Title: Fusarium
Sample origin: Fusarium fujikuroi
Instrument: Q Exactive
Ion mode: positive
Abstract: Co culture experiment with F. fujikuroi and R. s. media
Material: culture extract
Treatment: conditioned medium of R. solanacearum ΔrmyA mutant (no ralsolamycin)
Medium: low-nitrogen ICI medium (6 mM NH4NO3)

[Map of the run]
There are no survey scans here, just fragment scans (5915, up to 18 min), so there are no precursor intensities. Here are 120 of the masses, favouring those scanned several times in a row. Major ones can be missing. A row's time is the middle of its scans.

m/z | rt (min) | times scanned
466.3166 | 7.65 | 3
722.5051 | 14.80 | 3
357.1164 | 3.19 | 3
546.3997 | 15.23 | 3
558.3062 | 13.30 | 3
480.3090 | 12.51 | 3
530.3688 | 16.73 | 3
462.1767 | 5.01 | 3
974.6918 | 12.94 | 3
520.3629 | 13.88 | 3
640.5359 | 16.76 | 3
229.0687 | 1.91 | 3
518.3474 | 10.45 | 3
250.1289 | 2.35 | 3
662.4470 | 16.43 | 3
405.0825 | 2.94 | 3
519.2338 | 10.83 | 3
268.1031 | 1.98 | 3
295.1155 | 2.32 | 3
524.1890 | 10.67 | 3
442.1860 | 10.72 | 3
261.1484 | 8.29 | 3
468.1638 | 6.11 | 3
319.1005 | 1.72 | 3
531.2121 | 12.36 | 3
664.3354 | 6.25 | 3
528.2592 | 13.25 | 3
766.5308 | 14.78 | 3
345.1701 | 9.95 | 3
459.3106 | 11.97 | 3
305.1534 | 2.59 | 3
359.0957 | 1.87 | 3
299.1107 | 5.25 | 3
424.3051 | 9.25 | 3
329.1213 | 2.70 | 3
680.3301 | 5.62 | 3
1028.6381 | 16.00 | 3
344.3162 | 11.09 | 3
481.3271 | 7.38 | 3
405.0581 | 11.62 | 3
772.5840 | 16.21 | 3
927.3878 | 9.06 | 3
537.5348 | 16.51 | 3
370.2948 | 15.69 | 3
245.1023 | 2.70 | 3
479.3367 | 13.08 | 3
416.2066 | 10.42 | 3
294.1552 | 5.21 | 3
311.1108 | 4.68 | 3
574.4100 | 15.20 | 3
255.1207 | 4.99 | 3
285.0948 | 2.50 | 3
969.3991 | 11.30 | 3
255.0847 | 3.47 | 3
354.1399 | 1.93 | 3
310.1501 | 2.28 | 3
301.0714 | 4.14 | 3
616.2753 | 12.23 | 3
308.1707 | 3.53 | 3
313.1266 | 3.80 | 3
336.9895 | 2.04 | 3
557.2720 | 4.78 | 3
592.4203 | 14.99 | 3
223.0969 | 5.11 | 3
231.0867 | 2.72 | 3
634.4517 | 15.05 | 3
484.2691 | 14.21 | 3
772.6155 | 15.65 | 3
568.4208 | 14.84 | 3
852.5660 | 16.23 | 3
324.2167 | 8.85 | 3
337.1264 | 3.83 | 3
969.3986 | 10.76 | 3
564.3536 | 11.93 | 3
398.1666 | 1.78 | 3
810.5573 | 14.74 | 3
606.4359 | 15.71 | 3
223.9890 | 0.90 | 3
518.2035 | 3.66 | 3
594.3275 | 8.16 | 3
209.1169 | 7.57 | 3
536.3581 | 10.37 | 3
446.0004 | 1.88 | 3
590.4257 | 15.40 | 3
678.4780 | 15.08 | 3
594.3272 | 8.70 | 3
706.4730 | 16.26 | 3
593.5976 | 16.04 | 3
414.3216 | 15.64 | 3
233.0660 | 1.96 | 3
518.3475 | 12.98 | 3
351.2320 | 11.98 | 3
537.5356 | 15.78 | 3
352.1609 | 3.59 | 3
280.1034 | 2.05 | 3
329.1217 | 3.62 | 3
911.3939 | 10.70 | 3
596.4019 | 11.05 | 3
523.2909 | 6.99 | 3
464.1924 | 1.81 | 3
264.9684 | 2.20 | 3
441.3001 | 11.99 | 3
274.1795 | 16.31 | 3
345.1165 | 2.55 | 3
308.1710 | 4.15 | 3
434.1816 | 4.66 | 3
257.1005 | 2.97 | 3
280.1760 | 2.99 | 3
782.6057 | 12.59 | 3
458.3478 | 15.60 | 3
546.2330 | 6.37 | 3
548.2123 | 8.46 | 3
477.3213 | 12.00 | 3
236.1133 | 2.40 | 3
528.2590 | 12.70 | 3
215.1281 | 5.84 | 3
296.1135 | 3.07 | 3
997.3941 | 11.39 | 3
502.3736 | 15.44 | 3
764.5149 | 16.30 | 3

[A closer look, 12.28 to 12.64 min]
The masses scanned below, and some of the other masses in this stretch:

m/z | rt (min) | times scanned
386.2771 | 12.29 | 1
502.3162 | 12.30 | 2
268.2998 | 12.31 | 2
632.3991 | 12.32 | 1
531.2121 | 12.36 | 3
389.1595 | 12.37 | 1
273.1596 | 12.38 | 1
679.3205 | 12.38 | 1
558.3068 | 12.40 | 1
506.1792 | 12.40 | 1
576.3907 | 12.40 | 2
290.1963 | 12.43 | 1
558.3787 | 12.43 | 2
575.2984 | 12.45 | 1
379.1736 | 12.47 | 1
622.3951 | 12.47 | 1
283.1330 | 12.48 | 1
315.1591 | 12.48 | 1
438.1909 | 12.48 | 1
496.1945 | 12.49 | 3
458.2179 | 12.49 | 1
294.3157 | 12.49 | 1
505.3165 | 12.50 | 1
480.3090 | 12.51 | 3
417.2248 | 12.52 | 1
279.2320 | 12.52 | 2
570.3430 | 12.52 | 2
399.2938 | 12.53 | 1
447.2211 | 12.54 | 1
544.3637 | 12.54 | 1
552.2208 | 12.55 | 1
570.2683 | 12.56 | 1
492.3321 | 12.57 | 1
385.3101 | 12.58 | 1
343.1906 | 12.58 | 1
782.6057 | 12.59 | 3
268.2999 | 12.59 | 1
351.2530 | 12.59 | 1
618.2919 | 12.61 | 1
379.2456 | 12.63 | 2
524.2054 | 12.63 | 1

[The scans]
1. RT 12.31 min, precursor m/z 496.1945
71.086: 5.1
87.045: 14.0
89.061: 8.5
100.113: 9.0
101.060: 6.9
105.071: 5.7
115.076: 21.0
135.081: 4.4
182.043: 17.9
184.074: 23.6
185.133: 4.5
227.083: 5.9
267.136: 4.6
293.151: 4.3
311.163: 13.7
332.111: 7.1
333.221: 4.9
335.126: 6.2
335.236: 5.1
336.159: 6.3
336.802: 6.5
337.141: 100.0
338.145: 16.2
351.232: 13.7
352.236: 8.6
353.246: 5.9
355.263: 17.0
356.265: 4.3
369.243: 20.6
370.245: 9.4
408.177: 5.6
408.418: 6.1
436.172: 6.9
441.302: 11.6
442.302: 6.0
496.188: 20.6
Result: C25H31NNaO8+; most likely C25H31NO8 as [M+Na]+. No structure assigned. Another ion of the same compound would help confirm this.
Fragment ions:
- m/z 337.141 C19H22NaO4+
- m/z 336.159 C19H23NNaO3+
- m/z 335.126 C19H20NaO4+
- m/z 332.111 C15H19NNaO6+
- m/z 311.163 C18H24NaO3+
- m/z 293.151 C18H22NaO2+
- m/z 267.136 C16H20NaO2+
- m/z 185.133 C14H17+
- m/z 182.043 C6H9NNaO4+
- m/z 135.081 C9H11O+
- m/z 115.076 C6H11O2+
- m/z 105.071 C8H9+
- m/z 101.060 C5H9O2+
- m/z 100.113 C6H14N+
- m/z 89.061 C4H9O2+
- m/z 87.045 C4H7O2+
- m/z 71.086 C5H11+

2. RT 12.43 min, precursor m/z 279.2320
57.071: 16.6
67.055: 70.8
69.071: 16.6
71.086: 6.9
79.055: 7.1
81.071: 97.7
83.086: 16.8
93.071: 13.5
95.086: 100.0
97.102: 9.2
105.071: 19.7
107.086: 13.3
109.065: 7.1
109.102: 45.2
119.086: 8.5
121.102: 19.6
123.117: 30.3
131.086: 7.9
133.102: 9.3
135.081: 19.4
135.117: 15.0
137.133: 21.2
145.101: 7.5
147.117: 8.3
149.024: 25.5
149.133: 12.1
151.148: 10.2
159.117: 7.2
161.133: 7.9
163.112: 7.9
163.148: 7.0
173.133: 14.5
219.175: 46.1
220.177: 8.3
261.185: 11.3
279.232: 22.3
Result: The ion is C18H31O2+. Likely class: Fatty Acyls.
Fragment ions:
- m/z 279.232 precursor
- m/z 219.175 C15H23O+ (loss of C3H8O)
- m/z 163.148 C12H19+
- m/z 163.112 C11H15O+
- m/z 161.133 C12H17+
- m/z 151.148 C11H19+
- m/z 149.133 C11H17+
- m/z 147.117 C11H15+
- m/z 145.101 C11H13+
- m/z 137.133 C10H17+
- m/z 135.117 C10H15+
- m/z 135.081 C9H11O+
- m/z 133.102 C10H13+
- m/z 131.086 C10H11+
- m/z 123.117 C9H15+
- m/z 121.102 C9H13+
- m/z 119.086 C9H11+
- m/z 109.102 C8H13+
- m/z 109.065 C7H9O+
- m/z 107.086 C8H11+
- m/z 105.071 C8H9+
- m/z 97.102 C7H13+
- m/z 95.086 C7H11+
- m/z 93.071 C7H9+
- m/z 83.086 C6H11+
- m/z 81.071 C6H9+
- m/z 79.055 C6H7+
- m/z 71.086 C5H11+
- m/z 69.071 C5H9+
- m/z 67.055 C5H7+
- m/z 57.071 C4H9+

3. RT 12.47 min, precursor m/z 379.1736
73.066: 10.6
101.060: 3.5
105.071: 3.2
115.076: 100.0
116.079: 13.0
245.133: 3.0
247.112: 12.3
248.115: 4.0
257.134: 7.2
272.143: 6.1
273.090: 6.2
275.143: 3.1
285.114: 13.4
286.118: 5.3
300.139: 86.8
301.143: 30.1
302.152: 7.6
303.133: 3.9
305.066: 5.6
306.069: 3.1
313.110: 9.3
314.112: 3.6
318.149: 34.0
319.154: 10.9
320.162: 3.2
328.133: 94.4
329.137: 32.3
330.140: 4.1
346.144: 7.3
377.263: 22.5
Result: By mass alone: 115.076 C6H11O2+, 73.066 C4H9O+.

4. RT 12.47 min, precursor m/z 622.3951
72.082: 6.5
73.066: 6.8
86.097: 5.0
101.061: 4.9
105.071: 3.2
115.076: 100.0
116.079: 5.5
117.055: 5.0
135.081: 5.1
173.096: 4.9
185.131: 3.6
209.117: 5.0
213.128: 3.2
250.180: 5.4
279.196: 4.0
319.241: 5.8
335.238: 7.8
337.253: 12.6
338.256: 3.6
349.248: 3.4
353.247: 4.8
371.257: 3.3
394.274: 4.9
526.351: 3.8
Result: Best ion formula, uncertain: C34H56NO9+.
Fragment ions:
- m/z 337.253 C24H33O+
- m/z 335.238 C24H31O+
- m/z 173.096 C12H13O+
- m/z 135.081 C9H11O+
- m/z 117.055 C5H9O3+
- m/z 115.076 C6H11O2+
- m/z 101.061 C5H9O2+
- m/z 86.097 C5H12N+
- m/z 73.066 C4H9O+
- m/z 72.082 C4H10N+

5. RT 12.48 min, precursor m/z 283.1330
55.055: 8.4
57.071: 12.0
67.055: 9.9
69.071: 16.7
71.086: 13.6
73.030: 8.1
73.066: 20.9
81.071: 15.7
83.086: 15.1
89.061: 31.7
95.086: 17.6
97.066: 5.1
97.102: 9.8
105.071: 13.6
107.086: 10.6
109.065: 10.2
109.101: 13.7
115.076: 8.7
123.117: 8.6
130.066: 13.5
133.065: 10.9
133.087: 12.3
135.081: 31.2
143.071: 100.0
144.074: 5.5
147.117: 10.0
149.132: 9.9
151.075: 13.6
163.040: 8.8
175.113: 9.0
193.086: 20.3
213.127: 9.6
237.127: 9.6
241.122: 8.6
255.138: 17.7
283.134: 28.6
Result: The ion is C18H19O3+.
Fragment ions:
- m/z 283.134 precursor
- m/z 255.138 C17H19O2+ (loss of CO)
- m/z 237.127 C17H17O+ (loss of CH2O2)
- m/z 213.127 C15H17O+ (loss of C3H2O2)
- m/z 193.086 C11H13O3+ (loss of C7H6)
- m/z 175.113 C12H15O+
- m/z 163.040 C9H7O3+
- m/z 151.075 C9H11O2+
- m/z 147.117 C11H15+
- m/z 143.071 C7H11O3+
- m/z 135.081 C9H11O+
- m/z 133.065 C9H9O+
- m/z 115.076 C6H11O2+
- m/z 109.101 C8H13+
- m/z 109.065 C7H9O+
- m/z 107.086 C8H11+
- m/z 105.071 C8H9+
- m/z 97.102 C7H13+
- m/z 97.066 C6H9O+
- m/z 95.086 C7H11+
- m/z 83.086 C6H11+
- m/z 81.071 C6H9+
- m/z 73.066 C4H9O+
- m/z 73.030 C3H5O2+
- m/z 71.086 C5H11+
- m/z 69.071 C5H9+
- m/z 67.055 C5H7+
- m/z 57.071 C4H9+

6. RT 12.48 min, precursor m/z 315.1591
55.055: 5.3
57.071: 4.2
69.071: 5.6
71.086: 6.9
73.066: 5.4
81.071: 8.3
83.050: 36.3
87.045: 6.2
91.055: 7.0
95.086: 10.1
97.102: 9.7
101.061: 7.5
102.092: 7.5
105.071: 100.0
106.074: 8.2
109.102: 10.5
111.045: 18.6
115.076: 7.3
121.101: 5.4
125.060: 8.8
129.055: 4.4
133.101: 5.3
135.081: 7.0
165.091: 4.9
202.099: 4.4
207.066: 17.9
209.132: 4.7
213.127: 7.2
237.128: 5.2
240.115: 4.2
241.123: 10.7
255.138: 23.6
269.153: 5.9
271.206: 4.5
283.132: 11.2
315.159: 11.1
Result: The ion is C19H23O4+.
Fragment ions:
- m/z 315.159 precursor
- m/z 255.138 C17H19O2+ (loss of C2H4O2)
- m/z 241.123 C16H17O2+ (loss of C3H6O2)
- m/z 237.128 C17H17O+ (loss of C2H6O3)
- m/z 213.127 C15H17O+
- m/z 207.066 C11H11O4+
- m/z 165.091 C10H13O2+
- m/z 135.081 C9H11O+
- m/z 133.101 C10H13+
- m/z 129.055 C6H9O3+
- m/z 125.060 C7H9O2+
- m/z 121.101 C9H13+
- m/z 115.076 C6H11O2+
- m/z 111.045 C6H7O2+
- m/z 109.102 C8H13+
- m/z 105.071 C8H9+
- m/z 101.061 C5H9O2+
- m/z 97.102 C7H13+
- m/z 95.086 C7H11+
- m/z 91.055 C7H7+
- m/z 87.045 C4H7O2+
- m/z 83.050 C5H7O+
- m/z 81.071 C6H9+
- m/z 73.066 C4H9O+
- m/z 71.086 C5H11+
- m/z 69.071 C5H9+
- m/z 57.071 C4H9+
- m/z 55.055 C4H7+

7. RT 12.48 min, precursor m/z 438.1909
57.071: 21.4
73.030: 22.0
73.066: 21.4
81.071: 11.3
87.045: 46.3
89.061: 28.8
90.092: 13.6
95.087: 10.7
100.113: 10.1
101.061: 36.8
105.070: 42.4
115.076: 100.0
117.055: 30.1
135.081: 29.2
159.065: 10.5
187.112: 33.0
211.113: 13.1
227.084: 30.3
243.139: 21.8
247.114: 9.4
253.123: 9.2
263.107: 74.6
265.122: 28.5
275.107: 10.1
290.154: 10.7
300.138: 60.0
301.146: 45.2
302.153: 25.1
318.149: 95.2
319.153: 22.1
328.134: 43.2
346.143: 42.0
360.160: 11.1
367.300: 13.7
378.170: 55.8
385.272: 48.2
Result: C25H28NO6+; most likely C25H27NO6 as [M+H]+. No structure assigned.
Fragment ions:
- m/z 378.170 C23H24NO4+ (loss of C2H4O2)
- m/z 360.160 C23H22NO3+ (loss of C2H6O3)
- m/z 346.143 C19H22O6+•
- m/z 328.134 C22H18NO2+
- m/z 318.149 C21H20NO2+
- m/z 302.153 C18H22O4+•
- m/z 301.146 C18H21O4+
- m/z 300.138 C21H18NO+
- m/z 290.154 C20H20NO+
- m/z 275.107 C19H15O2+
- m/z 265.122 C18H17O2+
- m/z 263.107 C18H15O2+
- m/z 253.123 C17H17O2+
- m/z 247.114 C18H15O+
- m/z 243.139 C16H19O2+
- m/z 211.113 C15H15O+
- m/z 187.112 C13H15O+
- m/z 159.065 C7H11O4+
- m/z 135.081 C9H11O+
- m/z 117.055 C5H9O3+
- m/z 115.076 C6H11O2+
- m/z 105.070 C8H9+
- m/z 101.061 C5H9O2+
- m/z 100.113 C6H14N+
- m/z 95.087 C7H11+
- m/z 90.092 C4H12NO+
- m/z 87.045 C4H7O2+
- m/z 81.071 C6H9+
- m/z 73.066 C4H9O+
- m/z 73.030 C3H5O2+

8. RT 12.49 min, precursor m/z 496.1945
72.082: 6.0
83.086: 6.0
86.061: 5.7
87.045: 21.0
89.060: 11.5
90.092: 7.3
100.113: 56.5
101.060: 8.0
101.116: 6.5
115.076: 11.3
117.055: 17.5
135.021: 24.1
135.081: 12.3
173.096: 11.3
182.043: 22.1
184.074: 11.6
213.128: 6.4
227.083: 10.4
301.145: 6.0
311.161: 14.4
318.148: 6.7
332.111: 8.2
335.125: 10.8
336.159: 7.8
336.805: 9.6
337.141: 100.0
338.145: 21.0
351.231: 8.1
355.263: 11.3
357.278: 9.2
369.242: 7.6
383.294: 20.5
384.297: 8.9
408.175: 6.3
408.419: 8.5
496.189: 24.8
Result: C25H31NNaO8+; most likely C25H31NO8 as [M+Na]+. No structure assigned. Another ion of the same compound would help confirm this.
Fragment ions:
- m/z 336.159 C19H23NNaO3+
- m/z 332.111 C15H19NNaO6+
- m/z 318.148 C19H21NNaO2+
- m/z 301.145 C18H21O4+
- m/z 213.128 C15H17O+
- m/z 182.043 C6H9NNaO4+
- m/z 173.096 C12H13O+
- m/z 135.081 C9H11O+
- m/z 117.055 C5H9O3+
- m/z 115.076 C6H11O2+
- m/z 101.060 C5H9O2+
- m/z 100.113 C6H14N+
- m/z 90.092 C4H12NO+
- m/z 89.060 C4H9O2+
- m/z 87.045 C4H7O2+
- m/z 86.061 C4H8NO+
- m/z 83.086 C6H11+
- m/z 72.082 C4H10N+

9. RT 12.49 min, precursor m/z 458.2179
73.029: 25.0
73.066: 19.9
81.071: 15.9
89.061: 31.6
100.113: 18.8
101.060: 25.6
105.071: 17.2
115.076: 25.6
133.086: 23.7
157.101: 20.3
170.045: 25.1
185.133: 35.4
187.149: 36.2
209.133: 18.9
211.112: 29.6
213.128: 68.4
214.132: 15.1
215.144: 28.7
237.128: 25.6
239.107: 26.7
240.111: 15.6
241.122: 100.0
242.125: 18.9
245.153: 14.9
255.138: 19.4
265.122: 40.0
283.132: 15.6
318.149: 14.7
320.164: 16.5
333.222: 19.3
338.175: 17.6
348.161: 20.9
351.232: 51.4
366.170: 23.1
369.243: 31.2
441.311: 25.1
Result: By mass alone: 133.086 C6H13O3+, 115.076 C6H11O2+, 105.071 C8H9+, 101.060 C5H9O2+, 100.113 C6H14N+, 89.061 C4H9O2+, 81.071 C6H9+, 73.066 C4H9O+. Commonly read as 133.086 (polyethylene glycol unit), 89.061 (polyethylene glycol unit), though other structures fit. Candidate ion formulas, none certain: C25H32NO7+, score 0.46.

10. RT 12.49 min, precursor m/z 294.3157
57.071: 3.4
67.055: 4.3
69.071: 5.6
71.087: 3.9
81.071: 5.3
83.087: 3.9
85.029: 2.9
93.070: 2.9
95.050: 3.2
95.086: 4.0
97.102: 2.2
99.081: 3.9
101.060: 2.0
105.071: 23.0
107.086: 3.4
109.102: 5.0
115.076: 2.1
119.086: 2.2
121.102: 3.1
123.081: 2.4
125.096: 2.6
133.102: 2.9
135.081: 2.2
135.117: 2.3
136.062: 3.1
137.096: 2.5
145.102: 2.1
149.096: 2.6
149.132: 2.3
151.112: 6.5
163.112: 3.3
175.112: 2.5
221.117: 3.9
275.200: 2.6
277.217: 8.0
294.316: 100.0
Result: By mass alone: 109.102 C8H13+, 97.102 C7H13+, 95.086 C7H11+, 93.070 C7H9+, 85.029 C4H5O2+, 83.087 C6H11+, 81.071 C6H9+.

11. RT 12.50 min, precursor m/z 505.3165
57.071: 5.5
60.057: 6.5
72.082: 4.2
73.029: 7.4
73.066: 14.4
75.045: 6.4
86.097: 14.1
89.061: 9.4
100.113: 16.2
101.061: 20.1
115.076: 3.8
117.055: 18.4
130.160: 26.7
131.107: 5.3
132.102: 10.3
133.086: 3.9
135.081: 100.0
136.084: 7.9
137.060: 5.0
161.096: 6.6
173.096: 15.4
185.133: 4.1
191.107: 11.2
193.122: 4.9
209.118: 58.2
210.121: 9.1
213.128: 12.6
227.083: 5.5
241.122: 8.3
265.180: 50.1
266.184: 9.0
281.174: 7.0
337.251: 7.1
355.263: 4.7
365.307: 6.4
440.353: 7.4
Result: By mass alone: 135.081 C9H11O+, 132.102 C6H14NO2+, 131.107 C7H15O2+, 130.160 C8H20N+, 117.055 C5H9O3+, 101.061 C5H9O2+, 100.113 C6H14N+, 89.061 C4H9O2+, 86.097 C5H12N+, 75.045 C3H7O2+. Candidate ion formulas, none certain: C30H41N4O3+, score 0.10.

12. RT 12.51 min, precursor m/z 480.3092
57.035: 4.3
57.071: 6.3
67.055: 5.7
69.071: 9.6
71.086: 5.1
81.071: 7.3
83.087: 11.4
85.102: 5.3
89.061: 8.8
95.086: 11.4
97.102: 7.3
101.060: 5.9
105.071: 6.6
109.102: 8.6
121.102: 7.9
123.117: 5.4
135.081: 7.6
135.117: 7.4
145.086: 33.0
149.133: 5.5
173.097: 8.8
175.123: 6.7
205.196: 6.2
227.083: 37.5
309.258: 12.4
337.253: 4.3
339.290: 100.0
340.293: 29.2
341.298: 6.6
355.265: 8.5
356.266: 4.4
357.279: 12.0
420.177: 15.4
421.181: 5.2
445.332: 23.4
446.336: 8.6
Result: Lipid: LPE 18:1 (C23H46NO7P, [M+H]+).
Fragment ions:
- m/z 339.290 C21H39O3+
- m/z 227.083 C11H16O3P+
- m/z 205.196 C15H25+
- m/z 173.097 C12H13O+
- m/z 149.133 C11H17+
- m/z 145.086 C7H13O3+
- m/z 135.117 C10H15+
- m/z 135.081 C9H11O+
- m/z 123.117 C9H15+
- m/z 121.102 C9H13+
- m/z 109.102 C8H13+
- m/z 105.071 C8H9+
- m/z 101.060 C5H9O2+
- m/z 97.102 C7H13+
- m/z 95.086 C7H11+
- m/z 89.061 C4H9O2+
- m/z 85.102 C6H13+
- m/z 83.087 C6H11+
- m/z 81.071 C6H9+
- m/z 71.086 C5H11+
- m/z 69.071 C5H9+
- m/z 67.055 C5H7+
- m/z 57.071 C4H9+
- m/z 57.035 C3H5O+

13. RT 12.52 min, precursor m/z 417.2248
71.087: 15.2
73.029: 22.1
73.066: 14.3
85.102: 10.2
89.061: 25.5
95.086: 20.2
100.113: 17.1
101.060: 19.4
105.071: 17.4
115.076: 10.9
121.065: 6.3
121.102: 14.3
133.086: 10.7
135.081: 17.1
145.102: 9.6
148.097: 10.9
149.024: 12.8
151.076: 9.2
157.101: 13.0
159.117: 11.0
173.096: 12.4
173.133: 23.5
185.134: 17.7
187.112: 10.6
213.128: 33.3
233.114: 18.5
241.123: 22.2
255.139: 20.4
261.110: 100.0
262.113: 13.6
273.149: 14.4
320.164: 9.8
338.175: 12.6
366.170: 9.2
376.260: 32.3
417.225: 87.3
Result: Best ion formula, uncertain: C22H34NaO6+.
Fragment ions:
- m/z 417.225 precursor
- m/z 338.175 C18H26O6+•
- m/z 273.149 C17H21O3+
- m/z 261.110 C13H18NaO4+
- m/z 213.128 C15H17O+
- m/z 187.112 C13H15O+
- m/z 185.134 C14H17+
- m/z 173.133 C13H17+
- m/z 173.096 C12H13O+
- m/z 159.117 C12H15+
- m/z 157.101 C12H13+
- m/z 151.076 C9H11O2+
- m/z 149.024 C8H5O3+
- m/z 145.102 C11H13+
- m/z 135.081 C9H11O+
- m/z 121.102 C9H13+
- m/z 121.065 C8H9O+
- m/z 115.076 C6H11O2+
- m/z 105.071 C8H9+
- m/z 101.060 C5H9O2+
- m/z 95.086 C7H11+
- m/z 85.102 C6H13+
- m/z 73.066 C4H9O+
- m/z 73.029 C3H5O2+
- m/z 71.087 C5H11+

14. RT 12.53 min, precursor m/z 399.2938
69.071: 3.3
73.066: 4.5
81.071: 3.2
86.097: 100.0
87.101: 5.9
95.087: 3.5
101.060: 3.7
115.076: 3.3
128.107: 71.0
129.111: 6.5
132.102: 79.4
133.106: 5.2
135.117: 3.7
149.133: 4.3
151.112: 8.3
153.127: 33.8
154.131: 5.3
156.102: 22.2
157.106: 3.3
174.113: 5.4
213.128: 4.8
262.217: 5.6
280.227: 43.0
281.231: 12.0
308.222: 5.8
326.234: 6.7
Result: By mass alone: 132.102 C6H14NO2+, 128.107 C7H14NO+, 86.097 C5H12N+.

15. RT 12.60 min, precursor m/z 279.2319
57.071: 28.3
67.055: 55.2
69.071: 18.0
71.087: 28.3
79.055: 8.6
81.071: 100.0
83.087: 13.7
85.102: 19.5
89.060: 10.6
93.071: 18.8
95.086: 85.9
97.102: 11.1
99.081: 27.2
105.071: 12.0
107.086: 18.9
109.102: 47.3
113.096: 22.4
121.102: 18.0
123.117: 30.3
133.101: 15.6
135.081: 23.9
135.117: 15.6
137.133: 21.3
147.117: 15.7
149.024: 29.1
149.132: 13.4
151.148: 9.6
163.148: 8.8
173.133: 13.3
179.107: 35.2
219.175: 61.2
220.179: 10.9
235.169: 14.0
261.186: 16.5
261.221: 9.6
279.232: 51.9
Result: The ion is C18H31O2+.
Fragment ions:
- m/z 279.232 precursor
- m/z 235.169 C15H23O2+ (loss of C3H8)
- m/z 219.175 C15H23O+ (loss of C3H8O)
- m/z 179.107 C11H15O2+
- m/z 163.148 C12H19+
- m/z 151.148 C11H19+
- m/z 149.132 C11H17+
- m/z 147.117 C11H15+
- m/z 137.133 C10H17+
- m/z 135.117 C10H15+
- m/z 135.081 C9H11O+
- m/z 133.101 C10H13+
- m/z 123.117 C9H15+
- m/z 121.102 C9H13+
- m/z 113.096 C7H13O+
- m/z 109.102 C8H13+
- m/z 107.086 C8H11+
- m/z 105.071 C8H9+
- m/z 99.081 C6H11O+
- m/z 97.102 C7H13+
- m/z 95.086 C7H11+
- m/z 93.071 C7H9+
- m/z 85.102 C6H13+
- m/z 83.087 C6H11+
- m/z 81.071 C6H9+
- m/z 79.055 C6H7+
- m/z 71.087 C5H11+
- m/z 69.071 C5H9+
- m/z 67.055 C5H7+
- m/z 57.071 C4H9+

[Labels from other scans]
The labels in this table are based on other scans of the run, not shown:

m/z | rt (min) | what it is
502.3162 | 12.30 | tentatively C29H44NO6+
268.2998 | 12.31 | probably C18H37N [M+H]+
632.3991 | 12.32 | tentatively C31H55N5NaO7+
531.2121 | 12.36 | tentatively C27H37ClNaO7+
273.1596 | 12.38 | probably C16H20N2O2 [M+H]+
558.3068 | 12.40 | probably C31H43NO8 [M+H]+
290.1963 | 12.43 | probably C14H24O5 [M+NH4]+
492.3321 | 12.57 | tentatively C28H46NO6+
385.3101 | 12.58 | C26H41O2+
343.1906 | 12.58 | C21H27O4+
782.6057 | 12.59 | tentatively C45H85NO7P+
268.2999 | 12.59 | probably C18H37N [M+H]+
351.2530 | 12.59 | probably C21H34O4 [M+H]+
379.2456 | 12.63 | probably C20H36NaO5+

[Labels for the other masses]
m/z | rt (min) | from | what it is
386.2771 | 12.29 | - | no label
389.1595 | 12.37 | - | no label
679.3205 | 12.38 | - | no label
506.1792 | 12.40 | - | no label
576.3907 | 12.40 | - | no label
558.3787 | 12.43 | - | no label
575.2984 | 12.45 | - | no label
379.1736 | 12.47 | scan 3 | no label
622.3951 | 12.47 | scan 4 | tentatively C34H56NO9+
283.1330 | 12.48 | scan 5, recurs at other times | C18H19O3+ (perhaps background, or a peak's tail)
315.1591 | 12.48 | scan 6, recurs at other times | C19H23O4+ (perhaps background, or a peak's tail)
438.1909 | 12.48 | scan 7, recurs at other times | probably C25H27NO6 [M+H]+ (perhaps background, or a peak's tail)
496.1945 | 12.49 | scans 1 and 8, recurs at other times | probably C25H31NO8 [M+Na]+ (perhaps background, or a peak's tail)
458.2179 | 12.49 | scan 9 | no label
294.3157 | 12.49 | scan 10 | no label
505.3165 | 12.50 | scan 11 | no label
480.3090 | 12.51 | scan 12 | LPE 18:1, C23H46NO7P [M+H]+
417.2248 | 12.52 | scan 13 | tentatively C22H34NaO6+
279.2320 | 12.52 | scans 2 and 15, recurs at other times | C18H31O2+ (perhaps background, or a peak's tail)
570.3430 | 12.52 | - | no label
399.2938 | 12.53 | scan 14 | no label
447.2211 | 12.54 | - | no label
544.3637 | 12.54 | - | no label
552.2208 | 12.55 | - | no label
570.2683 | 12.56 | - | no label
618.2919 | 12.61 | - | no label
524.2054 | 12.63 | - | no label